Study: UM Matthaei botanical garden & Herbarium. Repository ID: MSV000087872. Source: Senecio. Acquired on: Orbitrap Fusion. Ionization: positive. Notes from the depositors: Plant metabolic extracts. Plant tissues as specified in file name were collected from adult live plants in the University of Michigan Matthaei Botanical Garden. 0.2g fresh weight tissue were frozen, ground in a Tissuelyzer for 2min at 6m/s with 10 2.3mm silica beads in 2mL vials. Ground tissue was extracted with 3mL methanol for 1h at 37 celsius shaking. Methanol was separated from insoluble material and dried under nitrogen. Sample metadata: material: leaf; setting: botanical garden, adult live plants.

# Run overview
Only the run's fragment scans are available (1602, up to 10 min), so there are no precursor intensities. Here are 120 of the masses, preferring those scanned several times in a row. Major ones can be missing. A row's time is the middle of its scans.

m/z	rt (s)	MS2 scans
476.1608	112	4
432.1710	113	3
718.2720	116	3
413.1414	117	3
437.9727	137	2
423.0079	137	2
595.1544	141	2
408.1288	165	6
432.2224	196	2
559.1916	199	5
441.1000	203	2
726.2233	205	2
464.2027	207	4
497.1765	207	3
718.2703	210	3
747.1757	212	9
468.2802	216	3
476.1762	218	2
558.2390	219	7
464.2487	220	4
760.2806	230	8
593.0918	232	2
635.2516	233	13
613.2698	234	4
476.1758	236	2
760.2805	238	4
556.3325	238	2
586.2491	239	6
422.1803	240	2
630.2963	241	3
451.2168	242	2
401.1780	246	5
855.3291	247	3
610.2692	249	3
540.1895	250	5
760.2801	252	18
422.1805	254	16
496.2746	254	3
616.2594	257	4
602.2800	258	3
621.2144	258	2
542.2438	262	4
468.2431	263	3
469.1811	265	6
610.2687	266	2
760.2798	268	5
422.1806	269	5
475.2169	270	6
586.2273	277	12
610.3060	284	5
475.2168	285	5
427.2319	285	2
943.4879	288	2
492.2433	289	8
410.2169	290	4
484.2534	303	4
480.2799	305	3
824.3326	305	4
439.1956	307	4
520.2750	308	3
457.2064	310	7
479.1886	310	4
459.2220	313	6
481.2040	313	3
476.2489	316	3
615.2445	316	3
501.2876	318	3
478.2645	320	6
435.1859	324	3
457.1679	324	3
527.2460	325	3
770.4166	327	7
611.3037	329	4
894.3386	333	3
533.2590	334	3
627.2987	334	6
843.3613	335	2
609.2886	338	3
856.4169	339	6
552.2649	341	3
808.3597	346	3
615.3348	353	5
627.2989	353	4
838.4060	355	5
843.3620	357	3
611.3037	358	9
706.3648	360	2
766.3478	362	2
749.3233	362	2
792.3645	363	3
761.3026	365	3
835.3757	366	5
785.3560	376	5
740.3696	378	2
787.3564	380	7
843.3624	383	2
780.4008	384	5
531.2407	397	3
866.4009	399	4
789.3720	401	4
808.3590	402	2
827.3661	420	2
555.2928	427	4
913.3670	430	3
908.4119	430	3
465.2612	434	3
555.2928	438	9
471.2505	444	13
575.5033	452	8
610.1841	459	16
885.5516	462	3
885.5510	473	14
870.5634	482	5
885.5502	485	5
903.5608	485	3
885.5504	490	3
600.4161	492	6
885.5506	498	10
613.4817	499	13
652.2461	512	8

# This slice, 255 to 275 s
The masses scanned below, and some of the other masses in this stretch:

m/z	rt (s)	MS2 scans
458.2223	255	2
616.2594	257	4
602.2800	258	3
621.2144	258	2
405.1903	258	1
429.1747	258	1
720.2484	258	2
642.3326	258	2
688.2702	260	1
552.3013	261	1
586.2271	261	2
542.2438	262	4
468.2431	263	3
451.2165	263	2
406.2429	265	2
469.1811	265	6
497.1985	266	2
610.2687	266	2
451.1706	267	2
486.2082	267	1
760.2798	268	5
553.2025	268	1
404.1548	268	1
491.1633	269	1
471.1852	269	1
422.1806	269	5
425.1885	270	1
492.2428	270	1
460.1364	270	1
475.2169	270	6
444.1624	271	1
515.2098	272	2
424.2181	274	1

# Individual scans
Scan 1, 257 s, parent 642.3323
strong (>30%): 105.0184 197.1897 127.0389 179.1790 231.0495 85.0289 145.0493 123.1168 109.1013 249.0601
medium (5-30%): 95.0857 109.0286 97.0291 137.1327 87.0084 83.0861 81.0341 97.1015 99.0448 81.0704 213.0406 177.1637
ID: Ion C28H52NO15+, likely [M+NH4]+ of C28H48O15; structure open. Confidence 0.99.
Annotated peaks: m/z 249.0601 C9H13O8+; m/z 231.0495 C9H11O7+; m/z 213.0406 C9H9O6+; m/z 197.1897 C13H25O+; m/z 179.1790 C13H23+; m/z 177.1637 C13H21+; m/z 145.0493 C6H9O4+; m/z 137.1327 C10H17+; m/z 127.0389 C6H7O3+; m/z 123.1168 C9H15+; m/z 109.1013 C8H13+; m/z 109.0286 C6H5O2+; m/z 105.0184 C3H5O4+; m/z 99.0448 C5H7O2+; m/z 97.1015 C7H13+; m/z 97.0291 C5H5O2+; m/z 95.0857 C7H11+; m/z 87.0084 C3H3O3+; m/z 85.0289 C4H5O2+; m/z 83.0861 C6H11+; m/z 81.0704 C6H9+; m/z 81.0341 C5H5O+

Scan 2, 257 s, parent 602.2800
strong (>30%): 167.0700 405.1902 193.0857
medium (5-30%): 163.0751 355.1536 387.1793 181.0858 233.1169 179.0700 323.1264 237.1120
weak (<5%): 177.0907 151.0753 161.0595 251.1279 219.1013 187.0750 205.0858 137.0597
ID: Tentatively COc1cc(CC(CO)C(COC2OC(CO)C(O)C(O)C2O)Cc2cc(OC)c(O)c(OC)c2)cc(OC)c1O or a related isomer (C28H40O13, [M+NH4]+). Confidence 0.51.
Annotated peaks: m/z 405.1902 C22H29O7+; m/z 323.1264 C20H19O4+; m/z 237.1120 C13H17O4+; m/z 233.1169 C14H17O3+; m/z 193.0857 C11H13O3+; m/z 181.0858 C10H13O3+; m/z 179.0700 C10H11O3+; m/z 177.0907 C11H13O2+; m/z 167.0700 C9H11O3+; m/z 163.0751 C10H11O2+; m/z 151.0753 C9H11O2+
Chance of each structure for C28H40O13 [M+NH4]+: COc1cc(CC(CO)C(COC2OC(CO)C(O)C(O)C2O)Cc2cc(OC)c(O)c(OC)c2)cc(OC)c1O: 0.23; COCC(Cc1cc(OC)c(O)c(OC)c1)C(COC1OC(CO)C(O)C(O)C1O)Cc1cc(O)c(O)c(OC)c1: 0.04; COc1cc(CC(CO)C(CO)Cc2cc(OC)c(OC3OC(CO)C(O)C(O)C3O)c(OC)c2)cc(OC)c1O: 0.03; other: 0.70

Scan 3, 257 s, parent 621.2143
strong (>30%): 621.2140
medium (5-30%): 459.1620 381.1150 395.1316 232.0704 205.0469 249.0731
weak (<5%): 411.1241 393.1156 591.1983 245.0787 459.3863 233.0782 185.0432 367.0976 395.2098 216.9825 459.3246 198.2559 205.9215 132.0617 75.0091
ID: Ion C28H38NaO14+, likely [M+Na]+ of C28H38O14; structure open. Confidence 0.99. Likely class: Lignan glycosides.
Annotated peaks: m/z 621.2140 C28H38NaO14+ precursor; m/z 459.1620 C22H28NaO9+; m/z 395.1316 C17H24NaO9+; m/z 393.1156 C17H22NaO9+; m/z 381.1150 C16H22NaO9+; m/z 249.0731 C11H14NaO5+; m/z 245.0787 C12H14NaO4+; m/z 232.0704 C11H13NaO4+•; m/z 205.0469 C9H10NaO4+
Chance of each structure for C28H38O14 [M+Na]+: COc1cc(C=CCO)cc(OC)c1OC(CO)C(O)c1cc(OC)c(OC2OC(CO)C(O)C(O)C2O)c(OC)c1: 0.44; COc1cc(C(O)C(COC2OC(CO)C(O)C(O)C2O)Oc2c(OC)cc(CC=CO)cc2OC)cc(OC)c1O: 0.04; COc1cc(OC(CO)C(O)c2cc(OC)c(OC3OC(CO)C(O)C(O)C3O)c(OC)c2)c(OC)cc1C=CCO: 0.04; other: 0.48

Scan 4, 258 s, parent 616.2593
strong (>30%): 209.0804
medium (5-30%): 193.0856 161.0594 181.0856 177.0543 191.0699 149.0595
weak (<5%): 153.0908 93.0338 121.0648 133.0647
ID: Comes out with scan 3, and together they fit one molecule, C28H38O14, as [M+Na]+ there and [M+NH4]+ here. Tentatively COc1cc(C=CCO)cc(OC)c1OC(CO)C(O)c1cc(OC)c(OC2OC(CO)C(O)C(O)C2O)c(OC)c1 or a related isomer (C28H38O14, [M+NH4]+). Confidence 0.52.
Annotated peaks: m/z 209.0804 C11H13O4+; m/z 193.0856 C11H13O3+; m/z 191.0699 C11H11O3+; m/z 181.0856 C10H13O3+; m/z 177.0543 C10H9O3+; m/z 161.0594 C10H9O2+; m/z 153.0908 C9H13O2+; m/z 149.0595 C9H9O2+
Chance of each structure for C28H38O14 [M+NH4]+: COc1cc(C=CCO)cc(OC)c1OC(CO)C(O)c1cc(OC)c(OC2OC(CO)C(O)C(O)C2O)c(OC)c1: 0.11; COc1cc(C(O)C(COC2OC(CO)C(O)C(O)C2O)Oc2c(OC)cc(C=CCO)cc2OC)cc(OC)c1O: 0.09; COc1cc(C(O)C(CO)Oc2c(OC)cc(C=CCOC3OC(CO)C(O)C(O)C3O)cc2OC)cc(OC)c1O: 0.04; COc1cc(C(O)C(COC2C(O)OC(CO)C(O)C2O)Oc2c(OC)cc(C=CCO)cc2OC)cc(OC)c1O: 0.03; other: 0.73

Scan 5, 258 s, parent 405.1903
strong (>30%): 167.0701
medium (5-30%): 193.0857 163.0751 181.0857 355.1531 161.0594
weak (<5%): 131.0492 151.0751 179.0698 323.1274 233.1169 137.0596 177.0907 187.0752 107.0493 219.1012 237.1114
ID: Composition C22H29O7+; not identified further. Confidence 1.00.
Annotated peaks: m/z 355.1531 C21H23O5+; m/z 193.0857 C11H13O3+; m/z 181.0857 C10H13O3+; m/z 167.0701 C9H11O3+; m/z 163.0751 C10H11O2+; m/z 161.0594 C10H9O2+

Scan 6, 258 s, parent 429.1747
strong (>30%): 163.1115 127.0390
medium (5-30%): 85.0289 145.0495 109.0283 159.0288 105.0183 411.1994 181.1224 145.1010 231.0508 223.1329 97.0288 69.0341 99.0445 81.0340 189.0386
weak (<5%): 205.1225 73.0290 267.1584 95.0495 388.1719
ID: Ion C20H29O10+, likely [M+H]+ of C20H28O10; structure open. Confidence 0.90.
Annotated peaks: m/z 231.0508 C9H11O7+; m/z 223.1329 C13H19O3+; m/z 205.1225 C13H17O2+; m/z 189.0386 C7H9O6+; m/z 181.1224 C11H17O2+; m/z 163.1115 C11H15O+; m/z 159.0288 C6H7O5+; m/z 145.1010 C11H13+; m/z 145.0495 C6H9O4+; m/z 127.0390 C6H7O3+; m/z 109.0283 C6H5O2+; m/z 105.0183 C3H5O4+; m/z 99.0445 C5H7O2+; m/z 97.0288 C5H5O2+; m/z 85.0289 C4H5O2+; m/z 81.0340 C5H5O+; m/z 69.0341 C4H5O+

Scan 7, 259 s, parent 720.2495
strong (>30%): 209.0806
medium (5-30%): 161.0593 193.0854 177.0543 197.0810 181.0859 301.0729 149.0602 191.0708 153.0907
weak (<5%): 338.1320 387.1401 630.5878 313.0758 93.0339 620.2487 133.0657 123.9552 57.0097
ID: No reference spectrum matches. Candidate ion formulas, none certain: C34H42NO16+ 0.76. Assuming C34H42NO16+: fragment formulas: 387.1401 C28H19O2+, 209.0806 C11H13O4+, 197.0810 C10H13O4+, 193.0854 C11H13O3+, 191.0708 C11H11O3+, 181.0859 C10H13O3+, 177.0543 C10H9O3+, 161.0593 C10H9O2+, 153.0907 C9H13O2+, 149.0602 C9H9O2+.

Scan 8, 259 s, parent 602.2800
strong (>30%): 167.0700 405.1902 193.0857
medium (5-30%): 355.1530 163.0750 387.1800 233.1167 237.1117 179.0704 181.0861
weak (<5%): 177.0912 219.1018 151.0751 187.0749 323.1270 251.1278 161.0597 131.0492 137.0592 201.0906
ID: Tentatively COc1cc(CC(CO)C(COC2OC(CO)C(O)C(O)C2O)Cc2cc(OC)c(O)c(OC)c2)cc(OC)c1O or a related isomer (C28H40O13, [M+NH4]+). Confidence 0.51.
Annotated peaks: m/z 405.1902 C22H29O7+; m/z 237.1117 C13H17O4+; m/z 233.1167 C14H17O3+; m/z 193.0857 C11H13O3+; m/z 181.0861 C10H13O3+; m/z 179.0704 C10H11O3+; m/z 177.0912 C11H13O2+; m/z 167.0700 C9H11O3+; m/z 163.0750 C10H11O2+
Chance of each structure for C28H40O13 [M+NH4]+: COc1cc(CC(CO)C(COC2OC(CO)C(O)C(O)C2O)Cc2cc(OC)c(O)c(OC)c2)cc(OC)c1O: 0.23; COCC(Cc1cc(OC)c(O)c(OC)c1)C(COC1OC(CO)C(O)C(O)C1O)Cc1cc(O)c(O)c(OC)c1: 0.04; COc1cc(CC(CO)C(CO)Cc2cc(OC)c(OC3OC(CO)C(O)C(O)C3O)c(OC)c2)cc(OC)c1O: 0.03; other: 0.70

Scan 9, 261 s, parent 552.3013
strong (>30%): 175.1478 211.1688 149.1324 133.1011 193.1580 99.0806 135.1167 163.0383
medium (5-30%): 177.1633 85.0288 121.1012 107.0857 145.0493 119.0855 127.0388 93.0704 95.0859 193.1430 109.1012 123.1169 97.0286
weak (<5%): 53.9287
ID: Ion C25H46NO12+, likely [M+NH4]+ of C25H42O12; structure open. Confidence 0.94.
Annotated peaks: m/z 211.1688 C13H23O2+; m/z 193.1580 C13H21O+; m/z 193.1430 C9H21O4+; m/z 177.1633 C13H21+; m/z 175.1478 C13H19+; m/z 163.0383 C9H7O3+; m/z 149.1324 C11H17+; m/z 145.0493 C6H9O4+; m/z 135.1167 C10H15+; m/z 133.1011 C10H13+; m/z 127.0388 C6H7O3+; m/z 123.1169 C9H15+; m/z 121.1012 C9H13+; m/z 119.0855 C9H11+; m/z 109.1012 C8H13+; m/z 107.0857 C8H11+; m/z 99.0806 C6H11O+; m/z 97.0286 C5H5O2+; m/z 95.0859 C7H11+; m/z 93.0704 C7H9+; m/z 85.0288 C4H5O2+
Chance of each structure for C25H42O12 [M+NH4]+: 3-hydroxy-beta-ionol 3-[glucosyl-(1->6)-glucoside], CC1=C(C=CC(C)O)C(C)(C)CC(OC2OC(COC3OC(CO)C(O)C(O)C3O)C(O)C(O)C2O)C1: 0.13; other: 0.87

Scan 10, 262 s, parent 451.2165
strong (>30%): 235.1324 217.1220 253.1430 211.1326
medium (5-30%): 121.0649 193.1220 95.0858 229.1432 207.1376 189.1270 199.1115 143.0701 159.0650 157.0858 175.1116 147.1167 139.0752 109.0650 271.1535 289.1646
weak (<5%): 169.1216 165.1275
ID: Ion C20H35O11+, likely [M+H]+ of C20H34O11; structure open. Confidence 0.95.
Annotated peaks: m/z 289.1646 C14H25O6+; m/z 271.1535 C14H23O5+; m/z 253.1430 C14H21O4+; m/z 235.1324 C14H19O3+; m/z 229.1432 C12H21O4+; m/z 217.1220 C14H17O2+; m/z 211.1326 C12H19O3+; m/z 207.1376 C13H19O2+; m/z 199.1115 C14H15O+; m/z 193.1220 C12H17O2+; m/z 189.1270 C13H17O+; m/z 175.1116 C12H15O+; m/z 169.1216 C10H17O2+; m/z 165.1275 C11H17O+; m/z 159.0650 C7H11O4+; m/z 157.0858 C8H13O3+; m/z 147.1167 C11H15+; m/z 143.0701 C7H11O3+; m/z 139.0752 C8H11O2+; m/z 121.0649 C8H9O+; m/z 109.0650 C7H9O+; m/z 95.0858 C7H11+
Chance of each structure for C20H34O11 [M+H]+: CC(CC=CCC(C)C(CC(=O)O)OC1OC(CO)C(O)C(O)C1O)C(O)CC(=O)O: 0.23; other: 0.77

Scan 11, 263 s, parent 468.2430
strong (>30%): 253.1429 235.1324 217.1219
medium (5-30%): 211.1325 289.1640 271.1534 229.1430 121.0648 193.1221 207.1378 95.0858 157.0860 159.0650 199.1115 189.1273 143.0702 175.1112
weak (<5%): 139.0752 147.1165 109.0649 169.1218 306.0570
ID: Comes out with scan 10, and the two masses fit one molecule, C20H34O11, as [M+H]+ there and [M+NH4]+ here. That would make the ion C20H38NO11+.
Annotated peaks: m/z 289.1640 C14H25O6+; m/z 271.1534 C14H23O5+; m/z 253.1429 C14H21O4+; m/z 235.1324 C14H19O3+; m/z 229.1430 C12H21O4+; m/z 217.1219 C14H17O2+; m/z 211.1325 C12H19O3+; m/z 207.1378 C13H19O2+; m/z 199.1115 C14H15O+; m/z 193.1221 C12H17O2+; m/z 189.1273 C13H17O+; m/z 175.1112 C12H15O+; m/z 159.0650 C7H11O4+; m/z 157.0860 C8H13O3+; m/z 147.1165 C11H15+; m/z 143.0702 C7H11O3+; m/z 139.0752 C8H11O2+; m/z 121.0648 C8H9O+; m/z 95.0858 C7H11+

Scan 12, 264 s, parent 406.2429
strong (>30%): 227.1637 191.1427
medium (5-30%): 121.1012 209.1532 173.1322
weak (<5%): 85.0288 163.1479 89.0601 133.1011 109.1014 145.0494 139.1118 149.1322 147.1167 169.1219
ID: Ion C19H36NO8+, likely [M+NH4]+ of C19H32O8; structure open. Confidence 0.99.
Annotated peaks: m/z 227.1637 C13H23O3+; m/z 209.1532 C13H21O2+; m/z 191.1427 C13H19O+; m/z 173.1322 C13H17+; m/z 121.1012 C9H13+; m/z 85.0288 C4H5O2+

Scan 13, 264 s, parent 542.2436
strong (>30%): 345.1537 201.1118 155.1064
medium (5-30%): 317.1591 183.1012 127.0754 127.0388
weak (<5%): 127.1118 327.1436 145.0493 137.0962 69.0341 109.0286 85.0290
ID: Ion C22H40NO14+, likely [M+NH4]+ of C22H36O14; structure open. Confidence 0.97.
Annotated peaks: m/z 345.1537 C16H25O8+; m/z 317.1591 C15H25O7+; m/z 201.1118 C10H17O4+; m/z 183.1012 C10H15O3+; m/z 155.1064 C9H15O2+; m/z 127.1118 C8H15O+; m/z 127.0754 C7H11O2+; m/z 127.0388 C6H7O3+

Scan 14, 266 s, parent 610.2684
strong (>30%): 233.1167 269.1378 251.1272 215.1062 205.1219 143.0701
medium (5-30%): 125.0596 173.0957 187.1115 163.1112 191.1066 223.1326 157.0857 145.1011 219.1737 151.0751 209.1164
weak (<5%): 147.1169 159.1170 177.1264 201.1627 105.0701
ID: Ion C26H44NO15+, likely [M+NH4]+ of C26H40O15; structure open. Confidence 0.97.
Annotated peaks: m/z 269.1378 C14H21O5+; m/z 251.1272 C14H19O4+; m/z 233.1167 C14H17O3+; m/z 223.1326 C13H19O3+; m/z 219.1737 C15H23O+; m/z 215.1062 C14H15O2+; m/z 209.1164 C12H17O3+; m/z 205.1219 C13H17O2+; m/z 191.1066 C12H15O2+; m/z 187.1115 C13H15O+; m/z 173.0957 C12H13O+; m/z 163.1112 C11H15O+; m/z 159.1170 C12H15+; m/z 157.0857 C8H13O3+; m/z 151.0751 C9H11O2+; m/z 147.1169 C11H15+; m/z 145.1011 C11H13+; m/z 143.0701 C7H11O3+; m/z 125.0596 C7H9O2+; m/z 105.0701 C8H9+

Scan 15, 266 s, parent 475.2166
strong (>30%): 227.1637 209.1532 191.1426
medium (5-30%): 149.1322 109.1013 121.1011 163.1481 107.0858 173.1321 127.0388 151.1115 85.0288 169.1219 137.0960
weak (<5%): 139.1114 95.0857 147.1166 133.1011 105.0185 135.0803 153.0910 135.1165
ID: Composition C22H35O11+; not identified further. Confidence 1.00.
Annotated peaks: m/z 227.1637 C13H23O3+; m/z 209.1532 C13H21O2+; m/z 191.1426 C13H19O+; m/z 173.1321 C13H17+; m/z 169.1219 C10H17O2+; m/z 163.1481 C12H19+; m/z 151.1115 C10H15O+; m/z 149.1322 C11H17+; m/z 147.1166 C11H15+; m/z 139.1114 C9H15O+; m/z 137.0960 C9H13O+; m/z 133.1011 C10H13+; m/z 127.0388 C6H7O3+; m/z 121.1011 C9H13+; m/z 109.1013 C8H13+; m/z 107.0858 C8H11+; m/z 95.0857 C7H11+; m/z 85.0288 C4H5O2+

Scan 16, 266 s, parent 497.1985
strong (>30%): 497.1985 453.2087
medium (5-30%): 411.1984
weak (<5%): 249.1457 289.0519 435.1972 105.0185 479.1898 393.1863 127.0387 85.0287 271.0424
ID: Ion C22H34NaO11+, likely [M+Na]+ of C22H34O11; structure open. Confidence 0.94.
Annotated peaks: m/z 497.1985 C22H34NaO11+ precursor; m/z 453.2087 C21H34NaO9+; m/z 435.1972 C21H32NaO8+; m/z 411.1984 C19H32NaO8+; m/z 289.0519 C9H14NaO9+; m/z 249.1457 C13H22NaO3+; m/z 105.0185 C3H5O4+

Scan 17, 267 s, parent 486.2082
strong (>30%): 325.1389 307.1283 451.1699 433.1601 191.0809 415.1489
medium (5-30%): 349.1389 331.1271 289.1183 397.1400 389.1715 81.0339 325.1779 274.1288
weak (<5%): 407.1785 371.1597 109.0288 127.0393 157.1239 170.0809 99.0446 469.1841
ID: Ion C21H32N3O10+, likely [M+NH4]+ of C21H28N2O10; structure open. Confidence 0.72.
Annotated peaks: m/z 451.1699 C21H27N2O9+; m/z 433.1601 C21H25N2O8+; m/z 415.1489 C21H23N2O7+; m/z 397.1400 C21H21N2O6+; m/z 389.1715 C20H25N2O6+; m/z 371.1597 C20H23N2O5+; m/z 349.1389 C17H21N2O6+; m/z 331.1271 C14H21NO8+•; m/z 325.1389 C15H21N2O6+; m/z 307.1283 C15H19N2O5+; m/z 289.1183 C15H17N2O4+; m/z 274.1288 C12H20NO6+; m/z 191.0809 C10H11N2O2+; m/z 109.0288 C6H5O2+; m/z 81.0339 C5H5O+

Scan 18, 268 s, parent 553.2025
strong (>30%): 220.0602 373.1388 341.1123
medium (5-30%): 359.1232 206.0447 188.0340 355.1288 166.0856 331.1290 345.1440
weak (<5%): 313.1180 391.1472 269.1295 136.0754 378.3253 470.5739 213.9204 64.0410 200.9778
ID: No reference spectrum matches. Candidate ion formulas, none certain: C25H33N2O12+ 0.23. Precursor loses C6H12O6 to 373.1388.

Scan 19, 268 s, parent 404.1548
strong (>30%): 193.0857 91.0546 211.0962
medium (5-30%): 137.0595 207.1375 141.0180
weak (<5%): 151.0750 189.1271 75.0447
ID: Ion C17H26NO10+, likely [M+NH4]+ of C17H22O10; structure open. Confidence 1.00. Likely class: Organooxygen compounds.
Annotated peaks: m/z 211.0962 C11H15O4+; m/z 207.1375 C13H19O2+; m/z 193.0857 C11H13O3+; m/z 141.0180 C6H5O4+; m/z 137.0595 C8H9O2+; m/z 91.0546 C7H7+
Chance of each structure for C17H22O10 [M+NH4]+: O=C(Cc1ccccc1)OCC(CO)OC1OC(C(=O)O)C(O)C(O)C1O (in silico): 0.07; O=C(Cc1ccccc1)OCC(O)COC1OC(C(=O)O)C(O)C(O)C1O (in silico): 0.04; other: 0.89

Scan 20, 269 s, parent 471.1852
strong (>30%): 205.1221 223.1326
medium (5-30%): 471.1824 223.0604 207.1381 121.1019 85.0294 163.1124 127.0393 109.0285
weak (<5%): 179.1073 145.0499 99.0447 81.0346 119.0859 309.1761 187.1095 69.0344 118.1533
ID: Best ion formula, uncertain: C22H31O11+. Confidence 0.71.
Annotated peaks: m/z 471.1824 C22H31O11+ precursor; m/z 223.1326 C13H19O3+; m/z 223.0604 C11H11O5+; m/z 207.1381 C13H19O2+; m/z 205.1221 C13H17O2+; m/z 163.1124 C11H15O+; m/z 127.0393 C6H7O3+; m/z 121.1019 C9H13+; m/z 109.0285 C6H5O2+; m/z 85.0294 C4H5O2+

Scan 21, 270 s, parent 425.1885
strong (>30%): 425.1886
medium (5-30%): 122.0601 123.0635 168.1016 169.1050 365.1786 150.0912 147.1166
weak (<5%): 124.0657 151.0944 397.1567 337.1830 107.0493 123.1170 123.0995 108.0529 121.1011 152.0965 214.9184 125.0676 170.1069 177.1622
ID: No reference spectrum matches. No confident formula. Precursor loses C2H4 to 397.1567. Low-mass fragments fit 147.1166 C11H15+, 123.1170 C9H15+, 121.1011 C9H13+, 107.0493 C7H7O+.

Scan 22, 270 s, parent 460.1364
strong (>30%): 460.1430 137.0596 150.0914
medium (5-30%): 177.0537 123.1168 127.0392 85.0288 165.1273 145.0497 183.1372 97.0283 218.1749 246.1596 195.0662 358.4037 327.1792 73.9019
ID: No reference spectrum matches. No confident formula. Low-mass fragments fit 150.0914 C9H12NO+, 127.0392 C6H7O3+, 123.1168 C9H15+, 85.0288 C4H5O2+.

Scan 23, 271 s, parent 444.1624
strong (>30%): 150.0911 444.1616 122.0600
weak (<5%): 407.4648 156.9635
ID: Ion C21H27NNaO8+, likely [M+Na]+ of C21H27NO8; structure open. Confidence 0.78. Likely class: Carboxylic acids and derivatives. This ion alone may not settle the call.
Annotated peaks: m/z 444.1616 C21H27NNaO8+ precursor; m/z 150.0911 C9H12NO+; m/z 122.0600 C7H8NO+

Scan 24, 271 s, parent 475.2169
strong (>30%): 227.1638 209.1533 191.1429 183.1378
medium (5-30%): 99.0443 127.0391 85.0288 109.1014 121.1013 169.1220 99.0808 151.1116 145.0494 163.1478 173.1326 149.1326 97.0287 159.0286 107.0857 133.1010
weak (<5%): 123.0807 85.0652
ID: Comes out with scan 16, and the two masses fit one molecule, C22H34O11, as [M+Na]+ there and [M+H]+ here. So this ion is probably C22H35O11+.
Annotated peaks: m/z 227.1638 C13H23O3+; m/z 209.1533 C13H21O2+; m/z 191.1429 C13H19O+; m/z 183.1378 C11H19O2+; m/z 173.1326 C13H17+; m/z 169.1220 C10H17O2+; m/z 163.1478 C12H19+; m/z 159.0286 C6H7O5+; m/z 151.1116 C10H15O+; m/z 149.1326 C11H17+; m/z 145.0494 C6H9O4+; m/z 133.1010 C10H13+; m/z 127.0391 C6H7O3+; m/z 123.0807 C8H11O+; m/z 121.1013 C9H13+; m/z 109.1014 C8H13+; m/z 107.0857 C8H11+; m/z 99.0808 C6H11O+; m/z 99.0443 C5H7O2+; m/z 97.0287 C5H5O2+; m/z 85.0652 C5H9O+; m/z 85.0288 C4H5O2+

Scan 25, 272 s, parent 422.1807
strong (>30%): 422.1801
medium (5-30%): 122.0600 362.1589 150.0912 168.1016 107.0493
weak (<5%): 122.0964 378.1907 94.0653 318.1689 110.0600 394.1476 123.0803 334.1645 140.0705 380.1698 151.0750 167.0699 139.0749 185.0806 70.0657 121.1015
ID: Elutes with scan 23, and together they fit one molecule, C21H27NO8, as [M+Na]+ there and [M+H]+ here. That would make the ion C21H28NO8+.
Annotated peaks: m/z 422.1801 C21H28NO8+ precursor; m/z 380.1698 C19H26NO7+; m/z 378.1907 C20H28NO6+; m/z 362.1589 C19H24NO6+; m/z 334.1645 C18H24NO5+; m/z 318.1689 C18H24NO4+; m/z 168.1016 C9H14NO2+; m/z 167.0699 C9H11O3+; m/z 151.0750 C9H11O2+; m/z 150.0912 C9H12NO+; m/z 140.0705 C7H10NO2+; m/z 123.0803 C8H11O+; m/z 122.0964 C8H12N+; m/z 122.0600 C7H8NO+; m/z 110.0600 C6H8NO+; m/z 107.0493 C7H7O+; m/z 94.0653 C6H8N+

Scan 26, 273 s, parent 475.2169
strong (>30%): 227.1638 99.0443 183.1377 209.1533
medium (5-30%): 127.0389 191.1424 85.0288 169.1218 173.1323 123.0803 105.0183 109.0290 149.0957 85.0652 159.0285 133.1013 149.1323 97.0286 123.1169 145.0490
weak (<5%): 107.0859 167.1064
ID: Comes out with scan 16, and the two masses fit one molecule, C22H34O11, as [M+Na]+ there and [M+H]+ here. So this ion is probably C22H35O11+.
Annotated peaks: m/z 227.1638 C13H23O3+; m/z 209.1533 C13H21O2+; m/z 191.1424 C13H19O+; m/z 183.1377 C11H19O2+; m/z 173.1323 C13H17+; m/z 169.1218 C10H17O2+; m/z 167.1064 C10H15O2+; m/z 159.0285 C6H7O5+; m/z 149.1323 C11H17+; m/z 149.0957 C10H13O+; m/z 145.0490 C6H9O4+; m/z 133.1013 C10H13+; m/z 127.0389 C6H7O3+; m/z 123.1169 C9H15+; m/z 123.0803 C8H11O+; m/z 109.0290 C6H5O2+; m/z 107.0859 C8H11+; m/z 105.0183 C3H5O4+; m/z 99.0443 C5H7O2+; m/z 97.0286 C5H5O2+; m/z 85.0652 C5H9O+; m/z 85.0288 C4H5O2+

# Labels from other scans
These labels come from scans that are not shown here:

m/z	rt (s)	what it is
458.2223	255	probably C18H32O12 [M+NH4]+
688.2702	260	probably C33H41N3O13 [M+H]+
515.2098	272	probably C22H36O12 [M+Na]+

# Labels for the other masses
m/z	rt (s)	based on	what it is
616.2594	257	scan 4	tentatively COc1cc(C=CCO)cc(OC)c1OC(CO)C(O)c1cc(OC)c(OC2OC(CO)C(O)C(O)C2O)c(OC)c1 or an isomer, C28H38O14 [M+NH4]+
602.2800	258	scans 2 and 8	tentatively COc1cc(CC(CO)C(COC2OC(CO)C(O)C(O)C2O)Cc2cc(OC)c(O)c(OC)c2)cc(OC)c1O or an isomer, C28H40O13 [M+NH4]+
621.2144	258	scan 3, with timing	probably [M+Na]+ of the molecule that gives 616.2594 (C28H38O14)
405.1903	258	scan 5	C22H29O7+
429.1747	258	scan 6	probably C20H28O10 [M+H]+
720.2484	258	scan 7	unlabelled
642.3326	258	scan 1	probably C28H48O15 [M+NH4]+
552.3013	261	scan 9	probably C25H42O12 [M+NH4]+
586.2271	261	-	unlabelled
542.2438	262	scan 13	probably C22H36O14 [M+NH4]+
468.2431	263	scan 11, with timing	probably [M+NH4]+ of the molecule that gives 451.2165 (C20H34O11)
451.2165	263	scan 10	probably C20H34O11 [M+H]+
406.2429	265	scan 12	probably C19H32O8 [M+NH4]+
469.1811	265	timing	probably [M+H]+ of the molecule that gives 486.2082 (C21H28N2O10)
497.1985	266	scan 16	probably C22H34O11 [M+Na]+
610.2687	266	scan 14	probably C26H40O15 [M+NH4]+
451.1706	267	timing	probably [M+H-H2O]+ of the molecule that gives 486.2082 (C21H28N2O10)
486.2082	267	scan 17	probably C21H28N2O10 [M+NH4]+
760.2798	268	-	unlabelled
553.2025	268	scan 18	unlabelled
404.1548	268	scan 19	probably C17H22O10 [M+NH4]+
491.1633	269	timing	probably [M+Na]+ of the molecule that gives 486.2082 (C21H28N2O10)
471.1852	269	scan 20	tentatively C22H31O11+
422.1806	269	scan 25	probably C21H27NO8 [M+H]+
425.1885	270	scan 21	unlabelled
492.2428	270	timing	probably [M+NH4]+ of the molecule that gives 497.1985 (C22H34O11)
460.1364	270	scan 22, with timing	probably [M+K]+ of the molecule that gives 422.1806 (C21H27NO8)
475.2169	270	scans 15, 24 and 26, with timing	probably [M+H]+ of the molecule that gives 497.1985 (C22H34O11)
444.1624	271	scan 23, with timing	probably [M+Na]+ of the molecule that gives 422.1806 (C21H27NO8)
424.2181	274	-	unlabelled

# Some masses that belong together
- At 257 s, 2 masses probably come from one molecule, tentatively COc1cc(C=CCO)cc(OC)c1OC(CO)C(O)c1cc(OC)c(OC2OC(CO)C(O)C(O)C2O)c(OC)c1 or an isomer (C28H38O14): 616.2594 [M+NH4]+ and 621.2144 [M+Na]+.
- At 263 s, 2 masses probably come from one molecule, C20H34O11: 451.2165 [M+H]+ and 468.2431 [M+NH4]+.
- At 266 s, 3 masses probably come from one molecule, C22H34O11: 497.1985 [M+Na]+, 475.2169 [M+H]+ and 492.2428 [M+NH4]+.
- At 267 s, 4 masses probably come from one molecule, C21H28N2O10: 486.2082 [M+NH4]+, 469.1811 [M+H]+, 491.1633 [M+Na]+ and 451.1706 [M+H-H2O]+.
- At 269 s, 3 masses probably come from one molecule, C21H27NO8: 422.1806 [M+H]+, 444.1624 [M+Na]+ and 460.1364 [M+K]+.